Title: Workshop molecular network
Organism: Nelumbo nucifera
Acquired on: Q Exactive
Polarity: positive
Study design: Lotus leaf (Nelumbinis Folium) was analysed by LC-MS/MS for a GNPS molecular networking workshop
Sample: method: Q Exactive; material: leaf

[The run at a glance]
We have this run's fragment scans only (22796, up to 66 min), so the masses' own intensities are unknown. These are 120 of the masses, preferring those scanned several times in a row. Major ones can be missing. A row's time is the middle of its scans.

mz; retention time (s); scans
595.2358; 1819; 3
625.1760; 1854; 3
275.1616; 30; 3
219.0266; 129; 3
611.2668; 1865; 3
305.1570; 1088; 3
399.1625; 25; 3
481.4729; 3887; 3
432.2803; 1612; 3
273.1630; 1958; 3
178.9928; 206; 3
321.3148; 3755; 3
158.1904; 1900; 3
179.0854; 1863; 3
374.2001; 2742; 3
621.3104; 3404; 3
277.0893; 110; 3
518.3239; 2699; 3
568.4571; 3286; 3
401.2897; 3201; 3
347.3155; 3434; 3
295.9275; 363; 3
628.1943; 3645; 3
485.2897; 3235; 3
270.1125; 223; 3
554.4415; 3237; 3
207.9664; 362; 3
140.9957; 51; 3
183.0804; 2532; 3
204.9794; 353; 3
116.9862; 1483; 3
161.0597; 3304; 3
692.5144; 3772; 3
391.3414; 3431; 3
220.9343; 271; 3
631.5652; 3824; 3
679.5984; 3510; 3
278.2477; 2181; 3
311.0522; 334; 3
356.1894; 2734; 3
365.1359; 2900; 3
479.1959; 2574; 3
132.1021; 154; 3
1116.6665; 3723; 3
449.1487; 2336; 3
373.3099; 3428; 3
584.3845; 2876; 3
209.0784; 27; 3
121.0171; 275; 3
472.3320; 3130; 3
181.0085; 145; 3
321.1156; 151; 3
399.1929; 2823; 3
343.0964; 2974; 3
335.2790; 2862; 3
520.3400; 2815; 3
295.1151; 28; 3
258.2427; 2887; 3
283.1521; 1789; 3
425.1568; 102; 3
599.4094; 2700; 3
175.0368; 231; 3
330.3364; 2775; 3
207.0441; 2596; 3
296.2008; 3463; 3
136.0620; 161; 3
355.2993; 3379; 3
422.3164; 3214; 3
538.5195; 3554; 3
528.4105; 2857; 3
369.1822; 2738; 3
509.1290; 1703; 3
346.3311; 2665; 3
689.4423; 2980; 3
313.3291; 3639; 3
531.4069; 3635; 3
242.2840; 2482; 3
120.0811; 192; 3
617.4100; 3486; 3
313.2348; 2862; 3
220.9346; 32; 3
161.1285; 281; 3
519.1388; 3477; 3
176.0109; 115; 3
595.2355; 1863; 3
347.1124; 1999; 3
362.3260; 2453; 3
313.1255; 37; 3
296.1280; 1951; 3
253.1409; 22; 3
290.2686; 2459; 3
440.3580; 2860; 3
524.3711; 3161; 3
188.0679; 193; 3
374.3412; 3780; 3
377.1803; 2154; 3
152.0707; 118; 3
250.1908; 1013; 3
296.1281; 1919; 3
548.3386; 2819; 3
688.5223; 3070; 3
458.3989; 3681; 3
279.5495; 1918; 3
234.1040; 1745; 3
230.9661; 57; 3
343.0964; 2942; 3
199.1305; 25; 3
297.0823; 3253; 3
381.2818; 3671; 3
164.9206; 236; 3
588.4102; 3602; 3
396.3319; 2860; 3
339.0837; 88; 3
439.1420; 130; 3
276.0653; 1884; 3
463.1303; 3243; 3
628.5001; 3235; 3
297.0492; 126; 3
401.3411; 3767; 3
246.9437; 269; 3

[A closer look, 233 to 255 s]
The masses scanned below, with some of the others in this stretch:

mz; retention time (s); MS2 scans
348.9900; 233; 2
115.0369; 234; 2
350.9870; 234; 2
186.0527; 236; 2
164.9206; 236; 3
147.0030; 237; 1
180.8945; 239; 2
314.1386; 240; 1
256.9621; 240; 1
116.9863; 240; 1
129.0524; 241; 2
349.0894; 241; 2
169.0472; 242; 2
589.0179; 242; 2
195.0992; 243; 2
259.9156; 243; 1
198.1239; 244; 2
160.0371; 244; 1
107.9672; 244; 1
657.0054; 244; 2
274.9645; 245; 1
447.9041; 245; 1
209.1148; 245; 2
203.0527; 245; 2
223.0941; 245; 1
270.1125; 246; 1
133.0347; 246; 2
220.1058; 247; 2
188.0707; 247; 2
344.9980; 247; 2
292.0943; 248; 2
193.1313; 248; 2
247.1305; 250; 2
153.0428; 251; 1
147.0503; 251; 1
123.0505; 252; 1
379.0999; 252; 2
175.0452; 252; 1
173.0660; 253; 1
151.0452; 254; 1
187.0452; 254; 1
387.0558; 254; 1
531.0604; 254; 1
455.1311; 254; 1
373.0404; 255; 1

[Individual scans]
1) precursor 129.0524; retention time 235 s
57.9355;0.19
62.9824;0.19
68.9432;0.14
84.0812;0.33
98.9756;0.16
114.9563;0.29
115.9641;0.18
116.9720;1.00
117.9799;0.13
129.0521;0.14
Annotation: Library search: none. No formula scored well.

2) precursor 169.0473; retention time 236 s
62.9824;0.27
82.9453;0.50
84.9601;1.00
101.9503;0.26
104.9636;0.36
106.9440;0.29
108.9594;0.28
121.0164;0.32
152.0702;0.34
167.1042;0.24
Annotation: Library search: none. No formula scored well.

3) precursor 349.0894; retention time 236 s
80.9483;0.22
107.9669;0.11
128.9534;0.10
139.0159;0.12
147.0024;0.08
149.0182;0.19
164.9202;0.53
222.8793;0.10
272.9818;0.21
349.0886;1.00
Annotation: The ion is C15H18NaO8+. Some main peaks are unassigned, so the spectrum may be mixed.

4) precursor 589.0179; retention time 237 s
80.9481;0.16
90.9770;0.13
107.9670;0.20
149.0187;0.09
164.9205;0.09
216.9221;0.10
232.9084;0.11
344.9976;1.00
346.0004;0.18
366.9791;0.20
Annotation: Reads as inorganic or metal-containing ion. Confidence 0.80.

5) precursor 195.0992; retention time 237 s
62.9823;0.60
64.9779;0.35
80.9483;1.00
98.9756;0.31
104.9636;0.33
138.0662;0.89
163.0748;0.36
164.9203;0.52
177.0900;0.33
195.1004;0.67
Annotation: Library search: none. No formula scored well. Precursor loses H2O to 177.0900. Low-mass fragments fit 138.0662 C6H8N3O+.

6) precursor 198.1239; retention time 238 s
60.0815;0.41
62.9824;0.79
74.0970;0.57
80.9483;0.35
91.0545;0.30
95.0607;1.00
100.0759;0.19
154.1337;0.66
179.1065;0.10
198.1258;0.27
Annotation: Ion formula probably C9H16N3O2+. This spectrum alone may not be enough to confirm it. Confidence 0.84.
Possible structures for C9H15N3O2 [M+H]+ (probability): Hercynine, C[N+](C)(C)C(Cc1cnc[nH]1)C(=O)[O-]: 0.53; something else: 0.47
Peak formulas, by exact mass: 198.1258 = C9H16N3O2+ precursor; 179.1065 = C9H13N3O+•; 154.1337 = C8H16N3+; 100.0759 = C5H10NO+; 95.0607 = C5H7N2+; 91.0545 = C7H7+; 74.0970 = C4H12N+; 60.0815 = C3H10N+

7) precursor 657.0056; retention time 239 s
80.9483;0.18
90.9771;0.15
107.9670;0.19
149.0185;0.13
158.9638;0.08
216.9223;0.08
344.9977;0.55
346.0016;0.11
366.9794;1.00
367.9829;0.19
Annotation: Reads as inorganic or metal-containing ion. Confidence 0.80.

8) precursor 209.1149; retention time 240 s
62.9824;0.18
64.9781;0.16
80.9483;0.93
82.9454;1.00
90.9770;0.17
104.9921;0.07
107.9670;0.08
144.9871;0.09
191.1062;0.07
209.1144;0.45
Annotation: Ion formula probably C10H18NaO3+. This spectrum alone may not be enough to confirm it. Some main peaks are unassigned, so the spectrum may be mixed.

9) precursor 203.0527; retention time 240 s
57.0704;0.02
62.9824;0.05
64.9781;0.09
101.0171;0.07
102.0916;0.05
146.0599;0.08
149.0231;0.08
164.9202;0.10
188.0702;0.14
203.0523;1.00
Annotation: The ion is C6H12NaO6+. May be an in-source fragment.

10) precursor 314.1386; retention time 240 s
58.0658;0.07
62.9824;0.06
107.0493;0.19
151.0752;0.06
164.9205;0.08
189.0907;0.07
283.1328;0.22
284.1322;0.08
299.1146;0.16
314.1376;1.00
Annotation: C18H20NO4+; most likely C18H19NO4 as [M+H]+. No structure assigned.

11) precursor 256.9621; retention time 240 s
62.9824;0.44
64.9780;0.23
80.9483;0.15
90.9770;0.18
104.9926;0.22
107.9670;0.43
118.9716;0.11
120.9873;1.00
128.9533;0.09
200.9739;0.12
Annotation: Reads as inorganic or metal-containing ion. Confidence 0.80.

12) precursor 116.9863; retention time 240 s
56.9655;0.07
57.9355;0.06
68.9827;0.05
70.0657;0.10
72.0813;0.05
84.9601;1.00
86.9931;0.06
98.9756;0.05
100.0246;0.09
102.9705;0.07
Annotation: Reads as inorganic or metal-containing ion. Confidence 0.80.

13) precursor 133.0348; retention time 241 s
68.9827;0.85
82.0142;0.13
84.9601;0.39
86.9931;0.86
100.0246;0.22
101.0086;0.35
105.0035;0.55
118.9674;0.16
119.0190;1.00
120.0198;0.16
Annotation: Likely magnesium adduct ion: MgC3H9O4+. Confidence 0.57.

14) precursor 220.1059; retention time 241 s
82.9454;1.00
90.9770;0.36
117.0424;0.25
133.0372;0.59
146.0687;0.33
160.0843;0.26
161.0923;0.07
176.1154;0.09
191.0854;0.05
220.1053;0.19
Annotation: Ion formula probably C9H15N3NaO2+. This spectrum alone may not be enough to confirm it. Confidence 0.83.
Possible structures for C9H15N3O2 [M+Na]+ (probability): Hercynine, C[N+](C)(C)C(Cc1cnc[nH]1)C(=O)[O-]: 0.25; 2-[ethyl(methyl)amino]-3-(1H-imidazol-5-yl)propanoic acid, CCN(C)C(Cc1cnc[nH]1)C(=O)O: 0.08; something else: 0.67
Peak formulas, by exact mass: 220.1053 = C9H15N3NaO2+ precursor; 176.1154 = C8H15N3Na+; 160.0843 = C7H11N3Na+; 146.0687 = C6H9N3Na+; 133.0372 = C5H6N2NaO+; 117.0424 = C5H6N2Na+

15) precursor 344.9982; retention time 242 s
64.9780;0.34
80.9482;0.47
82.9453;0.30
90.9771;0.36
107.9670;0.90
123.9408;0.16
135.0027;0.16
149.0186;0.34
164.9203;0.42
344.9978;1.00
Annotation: Reads as inorganic or metal-containing ion. Confidence 0.80.

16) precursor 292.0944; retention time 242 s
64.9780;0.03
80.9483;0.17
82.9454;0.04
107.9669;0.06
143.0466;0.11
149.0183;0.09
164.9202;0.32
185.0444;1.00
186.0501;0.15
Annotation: C16H15NNaO3+; most likely C16H15NO3 as [M+Na]+. No structure assigned. Another ion of the same compound would help confirm this. Confidence 0.75.
Peak formulas, by exact mass: 185.0444 = C9H8NNaO2+•; 143.0466 = C8H8NaO+

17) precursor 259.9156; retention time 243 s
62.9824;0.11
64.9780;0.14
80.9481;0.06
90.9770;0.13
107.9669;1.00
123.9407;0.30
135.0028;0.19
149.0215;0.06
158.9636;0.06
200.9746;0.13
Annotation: Reads as inorganic or metal-containing ion. Confidence 0.80.

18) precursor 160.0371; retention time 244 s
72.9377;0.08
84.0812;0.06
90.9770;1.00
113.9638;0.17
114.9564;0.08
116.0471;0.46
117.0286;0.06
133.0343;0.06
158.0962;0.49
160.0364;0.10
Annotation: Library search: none. No formula scored well. Precursor loses CO2 to 116.0471.

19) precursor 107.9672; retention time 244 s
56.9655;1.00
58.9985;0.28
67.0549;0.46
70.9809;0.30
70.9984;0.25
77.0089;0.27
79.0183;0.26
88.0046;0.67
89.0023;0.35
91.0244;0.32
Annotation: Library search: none. No formula scored well.

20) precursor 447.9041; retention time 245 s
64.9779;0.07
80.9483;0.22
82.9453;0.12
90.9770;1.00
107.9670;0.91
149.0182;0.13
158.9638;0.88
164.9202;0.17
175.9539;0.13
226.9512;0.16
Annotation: Reads as inorganic or metal-containing ion. Confidence 0.80.

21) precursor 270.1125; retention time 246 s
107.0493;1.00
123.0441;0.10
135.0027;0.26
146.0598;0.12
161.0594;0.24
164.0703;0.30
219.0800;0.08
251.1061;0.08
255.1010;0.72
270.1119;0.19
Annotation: C16H16NO3+; most likely C16H15NO3 as [M+H]+. No structure assigned. Confidence 0.80.
Peak formulas, by exact mass: 270.1119 = C16H16NO3+ precursor; 164.0703 = C9H10NO2+; 161.0594 = C10H9O2+; 146.0598 = C9H8NO+; 123.0441 = C7H7O2+; 107.0493 = C7H7O+

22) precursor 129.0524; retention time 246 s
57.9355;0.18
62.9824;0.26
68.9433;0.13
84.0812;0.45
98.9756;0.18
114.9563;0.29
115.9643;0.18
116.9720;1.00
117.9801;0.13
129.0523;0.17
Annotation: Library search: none. No formula scored well.

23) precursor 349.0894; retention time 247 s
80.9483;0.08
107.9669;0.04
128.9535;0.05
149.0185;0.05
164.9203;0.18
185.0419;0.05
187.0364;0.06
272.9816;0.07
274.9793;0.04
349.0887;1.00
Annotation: The ion is C15H18NaO8+.

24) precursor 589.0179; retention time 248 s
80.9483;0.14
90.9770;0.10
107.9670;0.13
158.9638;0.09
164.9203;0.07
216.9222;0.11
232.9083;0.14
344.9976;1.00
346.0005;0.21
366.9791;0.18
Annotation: Reads as inorganic or metal-containing ion. Confidence 0.80.

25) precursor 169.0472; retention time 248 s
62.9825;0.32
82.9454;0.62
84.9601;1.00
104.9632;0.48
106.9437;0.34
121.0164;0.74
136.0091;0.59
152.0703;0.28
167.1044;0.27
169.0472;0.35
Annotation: Ion formula probably C6H10NaO4+. This spectrum alone may not be enough to confirm it. Some main peaks are unassigned, so the spectrum may be mixed.

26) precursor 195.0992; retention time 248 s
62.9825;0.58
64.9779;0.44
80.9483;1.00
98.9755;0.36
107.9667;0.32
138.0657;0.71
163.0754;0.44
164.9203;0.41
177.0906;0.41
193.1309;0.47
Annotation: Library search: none. No formula scored well.

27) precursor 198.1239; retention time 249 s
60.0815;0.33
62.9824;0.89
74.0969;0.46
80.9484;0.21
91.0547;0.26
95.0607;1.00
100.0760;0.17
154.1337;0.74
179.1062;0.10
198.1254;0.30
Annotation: Ion formula probably C9H16N3O2+. This spectrum alone may not be enough to confirm it. Confidence 0.84.
Possible structures for C9H15N3O2 [M+H]+ (probability): Hercynine, C[N+](C)(C)C(Cc1cnc[nH]1)C(=O)[O-]: 0.53; something else: 0.47
Peak formulas, by exact mass: 198.1254 = C9H16N3O2+ precursor; 179.1062 = C9H13N3O+•; 154.1337 = C8H16N3+; 100.0760 = C5H10NO+; 95.0607 = C5H7N2+; 91.0547 = C7H7+; 74.0969 = C4H12N+; 60.0815 = C3H10N+

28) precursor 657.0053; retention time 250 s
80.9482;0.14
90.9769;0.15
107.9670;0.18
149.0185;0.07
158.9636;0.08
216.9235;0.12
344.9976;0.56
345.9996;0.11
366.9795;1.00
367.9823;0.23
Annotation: Reads as inorganic or metal-containing ion. Confidence 0.80.

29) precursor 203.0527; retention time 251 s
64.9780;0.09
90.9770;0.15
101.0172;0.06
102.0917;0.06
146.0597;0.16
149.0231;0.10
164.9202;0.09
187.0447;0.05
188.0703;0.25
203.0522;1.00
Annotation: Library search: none. No formula scored well.

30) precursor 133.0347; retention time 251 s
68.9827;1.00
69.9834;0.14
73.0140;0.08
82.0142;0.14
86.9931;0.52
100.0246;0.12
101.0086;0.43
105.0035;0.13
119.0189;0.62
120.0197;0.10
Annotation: Likely magnesium adduct ion: MgC3H9O4+. Confidence 0.57.

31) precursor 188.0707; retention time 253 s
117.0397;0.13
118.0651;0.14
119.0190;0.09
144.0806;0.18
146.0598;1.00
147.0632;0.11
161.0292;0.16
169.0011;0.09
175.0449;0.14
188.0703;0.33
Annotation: The ion is C11H10NO2+. Confidence 1.00.
Peak formulas, by exact mass: 188.0703 = C11H10NO2+ precursor; 146.0598 = C9H8NO+; 144.0806 = C10H10N+; 118.0651 = C8H8N+

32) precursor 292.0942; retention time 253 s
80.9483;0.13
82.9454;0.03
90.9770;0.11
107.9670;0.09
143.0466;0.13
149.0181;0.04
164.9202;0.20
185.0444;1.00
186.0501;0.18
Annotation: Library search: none. Ranked ion formulas (unconfirmed): C11H19NO6P+, score 0.24.

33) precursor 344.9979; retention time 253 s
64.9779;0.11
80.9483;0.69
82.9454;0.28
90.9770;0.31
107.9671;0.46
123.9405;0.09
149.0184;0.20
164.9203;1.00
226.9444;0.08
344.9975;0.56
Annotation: Reads as inorganic or metal-containing ion. Confidence 0.80.

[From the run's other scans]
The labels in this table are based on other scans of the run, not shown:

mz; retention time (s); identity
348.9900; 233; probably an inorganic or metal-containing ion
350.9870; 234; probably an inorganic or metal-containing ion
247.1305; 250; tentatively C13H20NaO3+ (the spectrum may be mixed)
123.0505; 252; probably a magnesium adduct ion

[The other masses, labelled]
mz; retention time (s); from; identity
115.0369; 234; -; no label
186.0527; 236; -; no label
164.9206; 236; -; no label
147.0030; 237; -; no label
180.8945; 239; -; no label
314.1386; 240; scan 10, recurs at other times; probably C18H19NO4 [M+H]+ (perhaps background, or a peak's tail)
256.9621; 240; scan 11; probably an inorganic or metal-containing ion
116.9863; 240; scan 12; probably an inorganic or metal-containing ion
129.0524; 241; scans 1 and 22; no label
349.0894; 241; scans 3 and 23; probably C15H18NaO8+ (the spectrum may be mixed)
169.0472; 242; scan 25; tentatively C6H10NaO4+ (the spectrum may be mixed)
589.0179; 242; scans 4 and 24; probably an inorganic or metal-containing ion
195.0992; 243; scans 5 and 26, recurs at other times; no label (perhaps background, or a peak's tail)
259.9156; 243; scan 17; probably an inorganic or metal-containing ion
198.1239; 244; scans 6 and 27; tentatively C9H16N3O2+
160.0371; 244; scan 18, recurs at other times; no label (perhaps background, or a peak's tail)
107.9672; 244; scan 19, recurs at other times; no label (perhaps background, or a peak's tail)
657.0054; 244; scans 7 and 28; probably an inorganic or metal-containing ion
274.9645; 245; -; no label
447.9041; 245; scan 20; probably an inorganic or metal-containing ion
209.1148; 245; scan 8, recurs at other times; tentatively C10H18NaO3+ (the spectrum may be mixed) (perhaps background, or a peak's tail)
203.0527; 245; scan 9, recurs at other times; probably C6H12NaO6+ (perhaps background, or a peak's tail)
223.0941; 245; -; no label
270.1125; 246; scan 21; probably C16H15NO3 [M+H]+
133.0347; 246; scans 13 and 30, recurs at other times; probably a magnesium adduct ion (perhaps background, or a peak's tail)
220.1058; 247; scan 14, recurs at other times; tentatively C9H15N3NaO2+ (perhaps background, or a peak's tail)
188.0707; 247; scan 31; C11H10NO2+
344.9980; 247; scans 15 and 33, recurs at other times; probably an inorganic or metal-containing ion (perhaps background, or a peak's tail)
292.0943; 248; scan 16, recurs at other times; probably C16H15NO3 [M+Na]+ (perhaps background, or a peak's tail)
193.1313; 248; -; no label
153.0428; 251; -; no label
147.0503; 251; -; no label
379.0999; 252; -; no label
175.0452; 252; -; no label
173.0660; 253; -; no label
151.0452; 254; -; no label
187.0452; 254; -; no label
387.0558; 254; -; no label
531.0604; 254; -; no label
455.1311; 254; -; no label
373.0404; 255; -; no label